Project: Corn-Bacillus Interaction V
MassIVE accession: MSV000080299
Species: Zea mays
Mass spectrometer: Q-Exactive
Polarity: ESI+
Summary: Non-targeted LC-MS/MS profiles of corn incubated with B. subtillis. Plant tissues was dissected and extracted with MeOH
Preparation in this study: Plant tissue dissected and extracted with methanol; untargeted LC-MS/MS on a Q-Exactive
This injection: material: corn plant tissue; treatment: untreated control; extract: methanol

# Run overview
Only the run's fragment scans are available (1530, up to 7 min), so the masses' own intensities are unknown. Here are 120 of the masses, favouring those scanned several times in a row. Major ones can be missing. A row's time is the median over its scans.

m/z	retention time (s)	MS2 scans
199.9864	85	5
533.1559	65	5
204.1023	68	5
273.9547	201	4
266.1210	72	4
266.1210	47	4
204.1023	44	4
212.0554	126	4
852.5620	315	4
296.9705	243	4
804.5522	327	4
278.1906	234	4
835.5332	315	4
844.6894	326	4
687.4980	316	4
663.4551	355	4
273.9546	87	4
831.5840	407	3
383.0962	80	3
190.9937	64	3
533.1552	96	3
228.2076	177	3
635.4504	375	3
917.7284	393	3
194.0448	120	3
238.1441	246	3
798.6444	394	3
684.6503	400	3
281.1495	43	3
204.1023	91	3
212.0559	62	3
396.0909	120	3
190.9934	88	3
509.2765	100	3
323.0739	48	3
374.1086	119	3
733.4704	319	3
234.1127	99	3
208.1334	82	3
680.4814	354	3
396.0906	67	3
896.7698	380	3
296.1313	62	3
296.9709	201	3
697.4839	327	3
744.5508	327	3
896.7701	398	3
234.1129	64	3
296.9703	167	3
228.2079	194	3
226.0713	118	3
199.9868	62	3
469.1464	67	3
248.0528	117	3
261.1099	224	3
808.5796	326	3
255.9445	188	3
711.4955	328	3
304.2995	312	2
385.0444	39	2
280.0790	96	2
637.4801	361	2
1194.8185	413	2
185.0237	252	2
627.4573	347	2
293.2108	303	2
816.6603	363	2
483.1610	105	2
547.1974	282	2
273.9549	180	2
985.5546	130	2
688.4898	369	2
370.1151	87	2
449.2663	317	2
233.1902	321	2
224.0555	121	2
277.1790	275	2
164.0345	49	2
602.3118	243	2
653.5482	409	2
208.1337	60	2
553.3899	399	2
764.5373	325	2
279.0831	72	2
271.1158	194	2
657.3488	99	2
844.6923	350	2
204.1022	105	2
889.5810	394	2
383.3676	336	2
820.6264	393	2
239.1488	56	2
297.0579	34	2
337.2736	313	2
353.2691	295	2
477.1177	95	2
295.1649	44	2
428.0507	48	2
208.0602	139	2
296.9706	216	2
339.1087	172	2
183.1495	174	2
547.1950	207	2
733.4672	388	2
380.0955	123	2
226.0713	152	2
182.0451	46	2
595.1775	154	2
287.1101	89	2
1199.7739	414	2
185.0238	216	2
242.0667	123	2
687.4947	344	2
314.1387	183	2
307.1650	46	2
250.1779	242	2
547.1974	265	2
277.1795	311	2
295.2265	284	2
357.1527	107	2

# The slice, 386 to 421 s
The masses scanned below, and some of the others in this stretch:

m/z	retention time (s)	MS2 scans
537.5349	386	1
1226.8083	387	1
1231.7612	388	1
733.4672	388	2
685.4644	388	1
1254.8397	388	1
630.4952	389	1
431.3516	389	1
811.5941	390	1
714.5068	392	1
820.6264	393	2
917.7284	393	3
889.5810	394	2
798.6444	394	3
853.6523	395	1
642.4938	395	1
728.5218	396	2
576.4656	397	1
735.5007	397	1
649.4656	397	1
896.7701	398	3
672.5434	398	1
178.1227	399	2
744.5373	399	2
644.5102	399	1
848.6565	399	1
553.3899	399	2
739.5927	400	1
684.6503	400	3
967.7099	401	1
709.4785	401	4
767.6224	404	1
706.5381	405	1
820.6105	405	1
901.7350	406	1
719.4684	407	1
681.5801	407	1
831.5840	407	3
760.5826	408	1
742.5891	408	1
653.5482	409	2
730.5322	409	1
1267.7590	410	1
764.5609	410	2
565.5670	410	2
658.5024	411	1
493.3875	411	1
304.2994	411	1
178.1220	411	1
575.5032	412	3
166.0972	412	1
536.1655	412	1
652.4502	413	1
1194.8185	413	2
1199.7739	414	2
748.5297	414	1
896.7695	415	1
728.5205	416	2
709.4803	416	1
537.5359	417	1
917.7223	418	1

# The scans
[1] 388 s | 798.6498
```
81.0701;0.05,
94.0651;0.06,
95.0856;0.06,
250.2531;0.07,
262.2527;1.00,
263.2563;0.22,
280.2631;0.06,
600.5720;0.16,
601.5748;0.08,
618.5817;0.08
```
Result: Tentatively the lipid HexCer 40:2;O3 (C46H87NO9, [M+H]+). Confidence 0.50.
Fragment ions: 81.0701 C6H9+; 94.0651 C6H8N+; 95.0856 C7H11+; 250.2531 C17H32N+; 262.2527 C18H32N+; 280.2631 C18H34NO+; 600.5720 C40H74NO2+; 618.5817 C40H76NO3+

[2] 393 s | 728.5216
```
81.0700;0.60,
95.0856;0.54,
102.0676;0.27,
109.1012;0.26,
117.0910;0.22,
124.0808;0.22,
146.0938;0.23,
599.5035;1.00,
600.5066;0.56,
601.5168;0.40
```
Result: Tentative composition C40H75NO8P+. Confidence 0.79.
Possible structures for C40H71O8P [M+NH4]+ (probability): CCCCCC=CCC=CCCCCCCCC(=O)OCC(COP(=O)(O)OC)OC(=O)CCCCCCCC=CCC=CCCCCC 0.13; none of these 0.87
Fragment ions: 81.0700 C6H9+; 95.0856 C7H11+; 109.1012 C8H13+; 117.0910 C6H13O2+; 599.5035 C39H67O4+; 601.5168 C39H69O4+

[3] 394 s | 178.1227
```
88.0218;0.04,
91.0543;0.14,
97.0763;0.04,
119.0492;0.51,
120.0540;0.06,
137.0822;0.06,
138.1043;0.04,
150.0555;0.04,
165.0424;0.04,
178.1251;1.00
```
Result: Losses from the precursor: C3H9N to 119.0492. Low-mass fragments fit 91.0543 C7H7+. Commonly read as 91.0543 (benzyl or tropylium), though other structures fit. Formula candidates: C11H16NO+ 0.39. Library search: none.

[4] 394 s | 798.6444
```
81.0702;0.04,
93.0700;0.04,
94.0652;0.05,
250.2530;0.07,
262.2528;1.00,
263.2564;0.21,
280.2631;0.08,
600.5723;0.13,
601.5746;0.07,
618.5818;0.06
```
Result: Tentatively the lipid HexCer 40:2;O3 (C46H87NO9, [M+H]+). Confidence 0.51.
Fragment ions: 81.0702 C6H9+; 93.0700 C7H9+; 94.0652 C6H8N+; 250.2530 C17H32N+; 262.2528 C18H32N+; 280.2631 C18H34NO+; 600.5723 C40H74NO2+; 618.5818 C40H76NO3+

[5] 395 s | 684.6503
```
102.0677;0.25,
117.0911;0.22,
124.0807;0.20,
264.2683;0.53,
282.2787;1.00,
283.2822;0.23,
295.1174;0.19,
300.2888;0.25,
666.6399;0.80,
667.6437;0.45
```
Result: C42H86NO5+; most likely C42H85NO5 as [M+H]+. No structure assigned. Confidence 0.99.
Fragment ions: 117.0911 C6H13O2+; 264.2683 C18H34N+; 282.2787 C18H36NO+; 300.2888 C18H38NO2+; 666.6399 C42H84NO4+

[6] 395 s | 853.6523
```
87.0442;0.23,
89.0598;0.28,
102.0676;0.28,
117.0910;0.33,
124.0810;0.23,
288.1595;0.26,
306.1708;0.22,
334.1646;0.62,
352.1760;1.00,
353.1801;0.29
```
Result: Low-mass fragments fit 89.0598 C4H9O2+, 87.0442 C4H7O2+. Commonly read as 89.0598 (polyethylene glycol unit), though other structures fit. No formula scored well. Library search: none.

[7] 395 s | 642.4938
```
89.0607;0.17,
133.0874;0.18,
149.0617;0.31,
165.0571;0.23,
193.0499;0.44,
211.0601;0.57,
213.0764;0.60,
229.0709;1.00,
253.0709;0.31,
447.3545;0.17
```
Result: Tentative composition C36H68NO8+. This scan alone may not settle the call. Confidence 0.80.
Fragment ions: 165.0571 C12H7N+•; 193.0499 C10H9O4+; 211.0601 C10H11O5+; 213.0764 C10H13O5+; 229.0709 C10H13O6+; 253.0709 C12H13O6+

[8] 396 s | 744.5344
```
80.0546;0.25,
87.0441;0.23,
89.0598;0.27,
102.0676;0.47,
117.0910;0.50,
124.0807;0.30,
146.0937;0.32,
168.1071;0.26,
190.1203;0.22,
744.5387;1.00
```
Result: Low-mass fragments fit 89.0598 C4H9O2+, 87.0441 C4H7O2+. Commonly read as 89.0598 (polyethylene glycol unit), though other structures fit. No formula scored well. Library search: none.

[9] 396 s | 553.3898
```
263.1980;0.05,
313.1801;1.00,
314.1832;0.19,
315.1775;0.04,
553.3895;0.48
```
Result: C30H58NaO5S+; most likely C30H58O5S as [M+Na]+. No structure assigned. Confidence 0.71.
Possible structures for C30H58O5S [M+Na]+ (probability): Didodecyl 3,3'-sulphinylbispropionate, CCCCCCCCCCCCOC(=O)CC[S+]([O-])CCC(=O)OCCCCCCCCCCCC 0.37; none of these 0.63
Fragment ions: 263.1980 C15H28NaO2+; 313.1801 C15H30NaO3S+; 553.3895 precursor

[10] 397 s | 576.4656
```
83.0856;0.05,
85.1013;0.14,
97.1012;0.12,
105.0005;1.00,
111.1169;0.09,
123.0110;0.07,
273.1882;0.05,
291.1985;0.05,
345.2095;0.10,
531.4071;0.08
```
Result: C32H66NO5S+; most likely C32H62O5S as [M+NH4]+. No structure assigned. Confidence 0.81. Likely class: Carboxylic acids and derivatives.
Possible structures for C32H62O5S [M+NH4]+ (probability): CCCCCCCCCCCCCCOC(=O)CCS(=O)CCC(=O)OCCCCCCCCCCCC (in silico) 0.19; none of these 0.81
Fragment ions: 83.0856 C6H11+; 85.1013 C6H13+; 97.1012 C7H13+; 105.0005 C3H5O2S+; 111.1169 C8H15+; 123.0110 C3H7O3S+; 273.1882 C15H29O2S+; 291.1985 C15H31O3S+; 531.4071 C30H59O5S+

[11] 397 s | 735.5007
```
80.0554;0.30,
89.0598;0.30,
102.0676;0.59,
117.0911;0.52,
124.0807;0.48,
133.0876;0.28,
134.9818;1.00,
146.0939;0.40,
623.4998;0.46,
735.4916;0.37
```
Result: Low-mass fragments fit 89.0598 C4H9O2+. Commonly read as 89.0598 (polyethylene glycol unit), though other structures fit. No formula scored well. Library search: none.

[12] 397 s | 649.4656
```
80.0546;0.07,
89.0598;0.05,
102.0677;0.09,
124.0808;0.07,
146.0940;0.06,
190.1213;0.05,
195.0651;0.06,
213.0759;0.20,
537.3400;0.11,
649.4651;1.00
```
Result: C36H66NaO8+; most likely C36H66O8 as [M+Na]+. No structure assigned. This scan alone may not settle the call. Confidence 0.86.
Fragment ions: 195.0651 C10H11O4+; 213.0759 C10H13O5+; 537.3400 C28H50NaO8+; 649.4651 precursor

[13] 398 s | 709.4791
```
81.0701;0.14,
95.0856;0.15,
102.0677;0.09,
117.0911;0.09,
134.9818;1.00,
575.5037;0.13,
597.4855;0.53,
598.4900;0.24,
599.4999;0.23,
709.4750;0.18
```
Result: C38H71NaO8P+; most likely C38H71O8P as [M+Na]+. No structure assigned. Confidence 0.99. Likely class: Glycerophospholipids.
Possible structures for C38H71O8P [M+Na]+ (probability): CCCCCC=CCC=CCCCCCCCC(=O)OC(COC(=O)CCCCCCCCCCCCCCC)COP(=O)(O)OC 0.21; CCCC=CCC=CCCCCCCCC(=O)OC(COC(=O)CCCCCCCCCCCCCCCCC)COP(=O)(O)OC 0.04; CCCCCC=CCC=CCCCCCCCCCC(=O)OC(COC(=O)CCCCCCCCCCCCC)COP(=O)(O)OC 0.03; CCCCCCC=CCC=CCCCCCCCC(=O)OC(COC(=O)CCCCCCCCCCCCCC)COP(=O)(O)OC 0.03; none of these 0.69
Fragment ions: 81.0701 C6H9+; 95.0856 C7H11+; 117.0911 C6H13O2+; 134.9818 CH5NaO4P+; 599.4999 C37H68NaO4+; 709.4750 precursor

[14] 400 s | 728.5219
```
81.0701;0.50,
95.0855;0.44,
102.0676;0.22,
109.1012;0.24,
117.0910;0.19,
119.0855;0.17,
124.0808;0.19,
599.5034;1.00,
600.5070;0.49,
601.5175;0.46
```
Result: Tentative composition C40H75NO8P+. Confidence 0.79.
Fragment ions: 81.0701 C6H9+; 95.0855 C7H11+; 109.1012 C8H13+; 117.0910 C6H13O2+; 119.0855 C9H11+; 599.5034 C39H67O4+; 601.5175 C39H69O4+

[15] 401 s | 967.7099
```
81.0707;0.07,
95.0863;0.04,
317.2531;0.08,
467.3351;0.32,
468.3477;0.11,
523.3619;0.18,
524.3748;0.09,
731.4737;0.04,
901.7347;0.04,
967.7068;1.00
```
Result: Low-mass fragments fit 95.0863 C7H11+, 81.0707 C6H9+. No formula scored well. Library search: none.

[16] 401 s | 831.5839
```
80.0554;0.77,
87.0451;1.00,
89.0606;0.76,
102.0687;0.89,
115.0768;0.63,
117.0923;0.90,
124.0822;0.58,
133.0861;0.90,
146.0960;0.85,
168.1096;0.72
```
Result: Tentative composition C49H84O8P+. This scan alone may not settle the call.

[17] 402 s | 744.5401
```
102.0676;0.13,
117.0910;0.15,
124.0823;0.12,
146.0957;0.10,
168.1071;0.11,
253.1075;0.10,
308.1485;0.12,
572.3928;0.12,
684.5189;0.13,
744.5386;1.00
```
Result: Losses from the precursor: C2H4O2 to 684.5189. No formula scored well. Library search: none.

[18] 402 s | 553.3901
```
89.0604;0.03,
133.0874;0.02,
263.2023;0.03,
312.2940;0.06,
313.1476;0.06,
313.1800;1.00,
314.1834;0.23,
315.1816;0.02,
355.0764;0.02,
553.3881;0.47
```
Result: Tentative composition C30H58NaO5S+. Confidence 0.71.
Possible structures for C30H58O5S [M+Na]+ (probability): Didodecyl 3,3'-sulphinylbispropionate, CCCCCCCCCCCCOC(=O)CC[S+]([O-])CCC(=O)OCCCCCCCCCCCC 0.37; none of these 0.63
Fragment ions: 313.1800 C15H30NaO3S+; 553.3881 precursor

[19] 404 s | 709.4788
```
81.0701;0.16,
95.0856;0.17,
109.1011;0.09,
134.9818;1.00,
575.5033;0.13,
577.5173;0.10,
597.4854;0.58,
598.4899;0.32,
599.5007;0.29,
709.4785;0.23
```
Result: C38H71NaO8P+; most likely C38H71O8P as [M+Na]+. No structure assigned. Confidence 0.98. Likely class: Glycerophospholipids.
Possible structures for C38H71O8P [M+Na]+ (probability): CCCCCC=CCC=CCCCCCCCC(=O)OC(COC(=O)CCCCCCCCCCCCCCC)COP(=O)(O)OC 0.21; CCCC=CCC=CCCCCCCCC(=O)OC(COC(=O)CCCCCCCCCCCCCCCCC)COP(=O)(O)OC 0.04; CCCCCC=CCC=CCCCCCCCCCC(=O)OC(COC(=O)CCCCCCCCCCCCC)COP(=O)(O)OC 0.03; CCCCCCC=CCC=CCCCCCCCC(=O)OC(COC(=O)CCCCCCCCCCCCCC)COP(=O)(O)OC 0.03; none of these 0.69
Fragment ions: 81.0701 C6H9+; 95.0856 C7H11+; 109.1011 C8H13+; 134.9818 CH5NaO4P+; 598.4899 C37H67NaO4+•; 599.5007 C37H68NaO4+; 709.4785 precursor

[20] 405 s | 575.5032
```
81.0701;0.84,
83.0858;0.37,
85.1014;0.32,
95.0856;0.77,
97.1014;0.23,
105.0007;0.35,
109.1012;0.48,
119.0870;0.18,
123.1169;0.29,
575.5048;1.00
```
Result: Tentative composition C37H67O4+. The call may need more than this one scan. Confidence 0.66.
Fragment ions: 81.0701 C6H9+; 83.0858 C6H11+; 85.1014 C6H13+; 95.0856 C7H11+; 97.1014 C7H13+; 109.1012 C8H13+; 123.1169 C9H15+; 575.5048 precursor

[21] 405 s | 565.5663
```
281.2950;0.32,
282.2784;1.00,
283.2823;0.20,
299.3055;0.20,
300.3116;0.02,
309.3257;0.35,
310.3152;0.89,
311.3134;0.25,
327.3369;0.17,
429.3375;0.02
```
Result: Likely N-[2-(hexadecanoylamino)ethyl]octadecanamide, CCCCCCCCCCCCCCCCCC(=O)NCCNC(=O)CCCCCCCCCCCCCCC or a close isomer (C36H72N2O2, [M+H]+). Confidence 0.73. Likely class: Fatty Acyls.
Fragment ions: 281.2950 C18H37N2+; 282.2784 C18H36NO+; 299.3055 C18H39N2O+; 309.3257 C20H41N2+; 327.3369 C20H43N2O+

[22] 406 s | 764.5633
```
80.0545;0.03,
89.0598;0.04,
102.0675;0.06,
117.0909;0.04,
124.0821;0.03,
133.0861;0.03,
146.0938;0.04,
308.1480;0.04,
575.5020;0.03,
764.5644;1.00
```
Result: Likely the lipid HexCer 36:2;O3 (C42H79NO9, [M+Na]+). This scan alone may not settle the call. Confidence 0.76.
Fragment ions: 117.0909 C6H13O2+; 146.0938 C8H13NNa+; 764.5644 precursor

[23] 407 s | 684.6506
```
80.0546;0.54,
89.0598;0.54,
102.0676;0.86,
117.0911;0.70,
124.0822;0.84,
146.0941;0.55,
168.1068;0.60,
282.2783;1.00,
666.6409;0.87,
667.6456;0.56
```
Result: Likely the lipid Cer 42:0;O4 (C42H85NO5, [M+H]+). Confidence 0.82.
Fragment ions: 117.0911 C6H13O2+; 282.2783 C18H36NO+; 666.6409 C42H84NO4+

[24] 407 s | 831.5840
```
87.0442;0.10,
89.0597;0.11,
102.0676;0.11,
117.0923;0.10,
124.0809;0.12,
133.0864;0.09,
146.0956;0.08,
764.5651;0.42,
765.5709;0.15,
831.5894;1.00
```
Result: Tentative composition C49H84O8P+. This scan alone may not settle the call.

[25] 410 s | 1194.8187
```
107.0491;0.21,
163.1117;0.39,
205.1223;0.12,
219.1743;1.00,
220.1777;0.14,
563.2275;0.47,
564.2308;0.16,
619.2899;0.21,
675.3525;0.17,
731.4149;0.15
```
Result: Likely Antioxidant 1010, CC(C)(C)c1cc(CCC(=O)OCC(COC(=O)CCc2cc(C(C)(C)C)c(O)c(C(C)(C)C)c2)(COC(=O)CCc2cc(C(C)(C)C)c(O)c(C(C)(C)C)c2)COC(=O)CCc2cc(C(C)(C)C)c(O)c(C(C)(C)C)c2)cc(C(C)(C)C)c1O (C73H108O12, [M+NH4]+). Confidence 0.84.
Possible structures for C73H108O12 [M+NH4]+ (probability): Antioxidant 1010, CC(C)(C)c1cc(CCC(=O)OCC(COC(=O)CCc2cc(C(C)(C)C)c(O)c(C(C)(C)C)c2)(COC(=O)CCc2cc(C(C)(C)C)c(O)c(C(C)(C)C)c2)COC(=O)CCc2cc(C(C)(C)C)c(O)c(C(C)(C)C)c2)cc(C(C)(C)C)c1O 0.84; none of these 0.16
Fragment ions: 107.0491 C7H7O+ hydroxybenzyl; 163.1117 C11H15O+; 205.1223 C13H17O2+; 219.1743 C15H23O+ (piece *Cc1cc(C(C)(C)C)c(O)c(C(C)(C)C)c1); 675.3525 C40H51O9+; 731.4149 C44H59O9+

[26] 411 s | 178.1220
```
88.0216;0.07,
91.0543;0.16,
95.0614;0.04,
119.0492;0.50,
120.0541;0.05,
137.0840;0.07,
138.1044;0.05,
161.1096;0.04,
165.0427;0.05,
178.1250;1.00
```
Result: Losses from the precursor: C3H9N to 119.0492. Low-mass fragments fit 91.0543 C7H7+. Commonly read as 91.0543 (benzyl or tropylium), though other structures fit. Formula candidates: C11H16NO+ 0.42. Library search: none.

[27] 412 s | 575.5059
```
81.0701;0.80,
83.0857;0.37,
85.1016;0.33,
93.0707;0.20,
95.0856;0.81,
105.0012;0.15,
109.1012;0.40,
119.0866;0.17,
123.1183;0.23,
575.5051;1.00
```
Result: Low-mass fragments fit 119.0866 C9H11+, 109.1012 C8H13+, 95.0856 C7H11+, 93.0707 C7H9+, 85.1016 C6H13+, 83.0857 C6H11+, 81.0701 C6H9+. No formula scored well. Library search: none.

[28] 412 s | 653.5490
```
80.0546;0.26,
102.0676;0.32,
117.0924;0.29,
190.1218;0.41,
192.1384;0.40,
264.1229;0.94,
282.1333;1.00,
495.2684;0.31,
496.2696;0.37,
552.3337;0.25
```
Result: No formula scored well. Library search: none.

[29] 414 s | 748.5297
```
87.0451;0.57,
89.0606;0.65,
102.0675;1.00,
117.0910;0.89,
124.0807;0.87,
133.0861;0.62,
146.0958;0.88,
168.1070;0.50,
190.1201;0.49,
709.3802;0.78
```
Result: Low-mass fragments fit 146.0958 C10H12N+, 89.0606 C4H9O2+, 87.0451 C4H7O2+. Commonly read as 89.0606 (polyethylene glycol unit), though other structures fit. No formula scored well. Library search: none.

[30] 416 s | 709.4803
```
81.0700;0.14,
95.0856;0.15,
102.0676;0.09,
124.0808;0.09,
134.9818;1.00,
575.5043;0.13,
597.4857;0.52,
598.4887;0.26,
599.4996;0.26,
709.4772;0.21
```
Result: C38H71NaO8P+; most likely C38H71O8P as [M+Na]+. No structure assigned. Confidence 0.99.
Possible structures for C38H71O8P [M+Na]+ (probability): CCCCCC=CCC=CCCCCCCCC(=O)OC(COC(=O)CCCCCCCCCCCCCCC)COP(=O)(O)OC 0.21; CCCC=CCC=CCCCCCCCC(=O)OC(COC(=O)CCCCCCCCCCCCCCCCC)COP(=O)(O)OC 0.04; CCCCCC=CCC=CCCCCCCCCCC(=O)OC(COC(=O)CCCCCCCCCCCCC)COP(=O)(O)OC 0.03; CCCCCCC=CCC=CCCCCCCCC(=O)OC(COC(=O)CCCCCCCCCCCCCC)COP(=O)(O)OC 0.03; none of these 0.69
Fragment ions: 81.0700 C6H9+; 95.0856 C7H11+; 134.9818 CH5NaO4P+; 599.4996 C37H68NaO4+; 709.4772 precursor

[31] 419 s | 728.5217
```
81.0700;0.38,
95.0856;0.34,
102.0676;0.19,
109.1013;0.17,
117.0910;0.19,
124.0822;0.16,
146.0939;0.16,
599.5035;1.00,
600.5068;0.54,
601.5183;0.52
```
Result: Tentative composition C40H75NO8P+. Confidence 0.79.
Possible structures for C40H71O8P [M+NH4]+ (probability): CCCCCC=CCC=CCCCCCCCC(=O)OCC(COP(=O)(O)OC)OC(=O)CCCCCCCC=CCC=CCCCCC 0.13; none of these 0.87
Fragment ions: 81.0700 C6H9+; 95.0856 C7H11+; 109.1013 C8H13+; 117.0910 C6H13O2+; 599.5035 C39H67O4+; 601.5183 C39H69O4+

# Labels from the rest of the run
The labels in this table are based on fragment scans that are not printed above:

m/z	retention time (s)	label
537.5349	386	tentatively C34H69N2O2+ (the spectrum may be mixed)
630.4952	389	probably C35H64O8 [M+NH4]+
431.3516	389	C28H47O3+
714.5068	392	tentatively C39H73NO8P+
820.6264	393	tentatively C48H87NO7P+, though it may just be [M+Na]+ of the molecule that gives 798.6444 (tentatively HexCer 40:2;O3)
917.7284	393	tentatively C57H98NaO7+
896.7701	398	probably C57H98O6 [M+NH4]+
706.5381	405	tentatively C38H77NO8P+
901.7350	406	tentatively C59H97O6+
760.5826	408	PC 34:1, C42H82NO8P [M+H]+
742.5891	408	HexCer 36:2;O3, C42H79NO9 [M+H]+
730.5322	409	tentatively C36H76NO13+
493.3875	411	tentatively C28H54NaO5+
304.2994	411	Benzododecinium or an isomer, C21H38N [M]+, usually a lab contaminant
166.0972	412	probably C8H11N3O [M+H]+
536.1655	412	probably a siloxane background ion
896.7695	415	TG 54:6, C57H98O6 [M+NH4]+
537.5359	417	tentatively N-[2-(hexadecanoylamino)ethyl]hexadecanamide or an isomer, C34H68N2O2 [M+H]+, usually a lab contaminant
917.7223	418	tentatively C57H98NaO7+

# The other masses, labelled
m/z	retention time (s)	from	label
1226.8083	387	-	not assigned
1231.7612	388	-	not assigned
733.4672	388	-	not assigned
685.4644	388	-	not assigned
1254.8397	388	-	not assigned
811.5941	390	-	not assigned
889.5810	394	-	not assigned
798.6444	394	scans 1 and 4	tentatively HexCer 40:2;O3, C46H87NO9 [M+H]+
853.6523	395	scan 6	not assigned
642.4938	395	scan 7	tentatively C36H68NO8+
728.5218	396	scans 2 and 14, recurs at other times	tentatively C40H75NO8P+ (perhaps background, or a peak's tail)
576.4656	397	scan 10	probably C32H62O5S [M+NH4]+
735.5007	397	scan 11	not assigned
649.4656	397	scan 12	probably C36H66O8 [M+Na]+
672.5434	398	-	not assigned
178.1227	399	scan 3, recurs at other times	not assigned (perhaps background, or a peak's tail)
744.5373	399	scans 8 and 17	not assigned
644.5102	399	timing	probably [M+NH4]+ of the molecule that gives 649.4656 (C36H66O8)
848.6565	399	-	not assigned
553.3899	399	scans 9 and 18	probably C30H58O5S [M+Na]+
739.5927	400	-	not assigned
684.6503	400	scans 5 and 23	likely Cer 42:0;O4, C42H85NO5 [M+H]+
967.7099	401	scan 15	not assigned
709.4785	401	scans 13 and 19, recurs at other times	probably C38H71O8P [M+Na]+ (perhaps background, or a peak's tail)
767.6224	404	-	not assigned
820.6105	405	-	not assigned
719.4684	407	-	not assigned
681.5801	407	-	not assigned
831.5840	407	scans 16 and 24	tentatively C49H84O8P+
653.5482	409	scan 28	not assigned
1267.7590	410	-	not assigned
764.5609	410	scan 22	likely HexCer 36:2;O3, C42H79NO9 [M+Na]+
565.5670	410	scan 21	likely N-[2-(hexadecanoylamino)ethyl]octadecanamide or an isomer, C36H72N2O2 [M+H]+, usually a lab contaminant
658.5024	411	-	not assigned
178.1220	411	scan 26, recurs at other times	not assigned (perhaps background, or a peak's tail)
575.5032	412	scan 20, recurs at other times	tentatively C37H67O4+ (perhaps background, or a peak's tail)
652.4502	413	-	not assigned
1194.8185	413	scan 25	likely Antioxidant 1010, C73H108O12 [M+NH4]+, usually a lab contaminant
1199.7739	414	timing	probably [M+Na]+ of the molecule that gives 1194.8185 (likely Antioxidant 1010), usually a lab contaminant
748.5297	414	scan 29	not assigned
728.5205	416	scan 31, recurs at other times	tentatively C40H75NO8P+ (perhaps background, or a peak's tail)
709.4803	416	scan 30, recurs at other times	probably C38H71O8P [M+Na]+ (perhaps background, or a peak's tail)

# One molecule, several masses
- At 397 s, 2 masses probably come from one molecule, C36H66O8: 649.4656 [M+Na]+ and 644.5102 [M+NH4]+.
- At 413 s, 2 masses probably come from one molecule, likely Antioxidant 1010 (C73H108O12), usually a lab contaminant: 1194.8185 [M+NH4]+ and 1199.7739 [M+Na]+.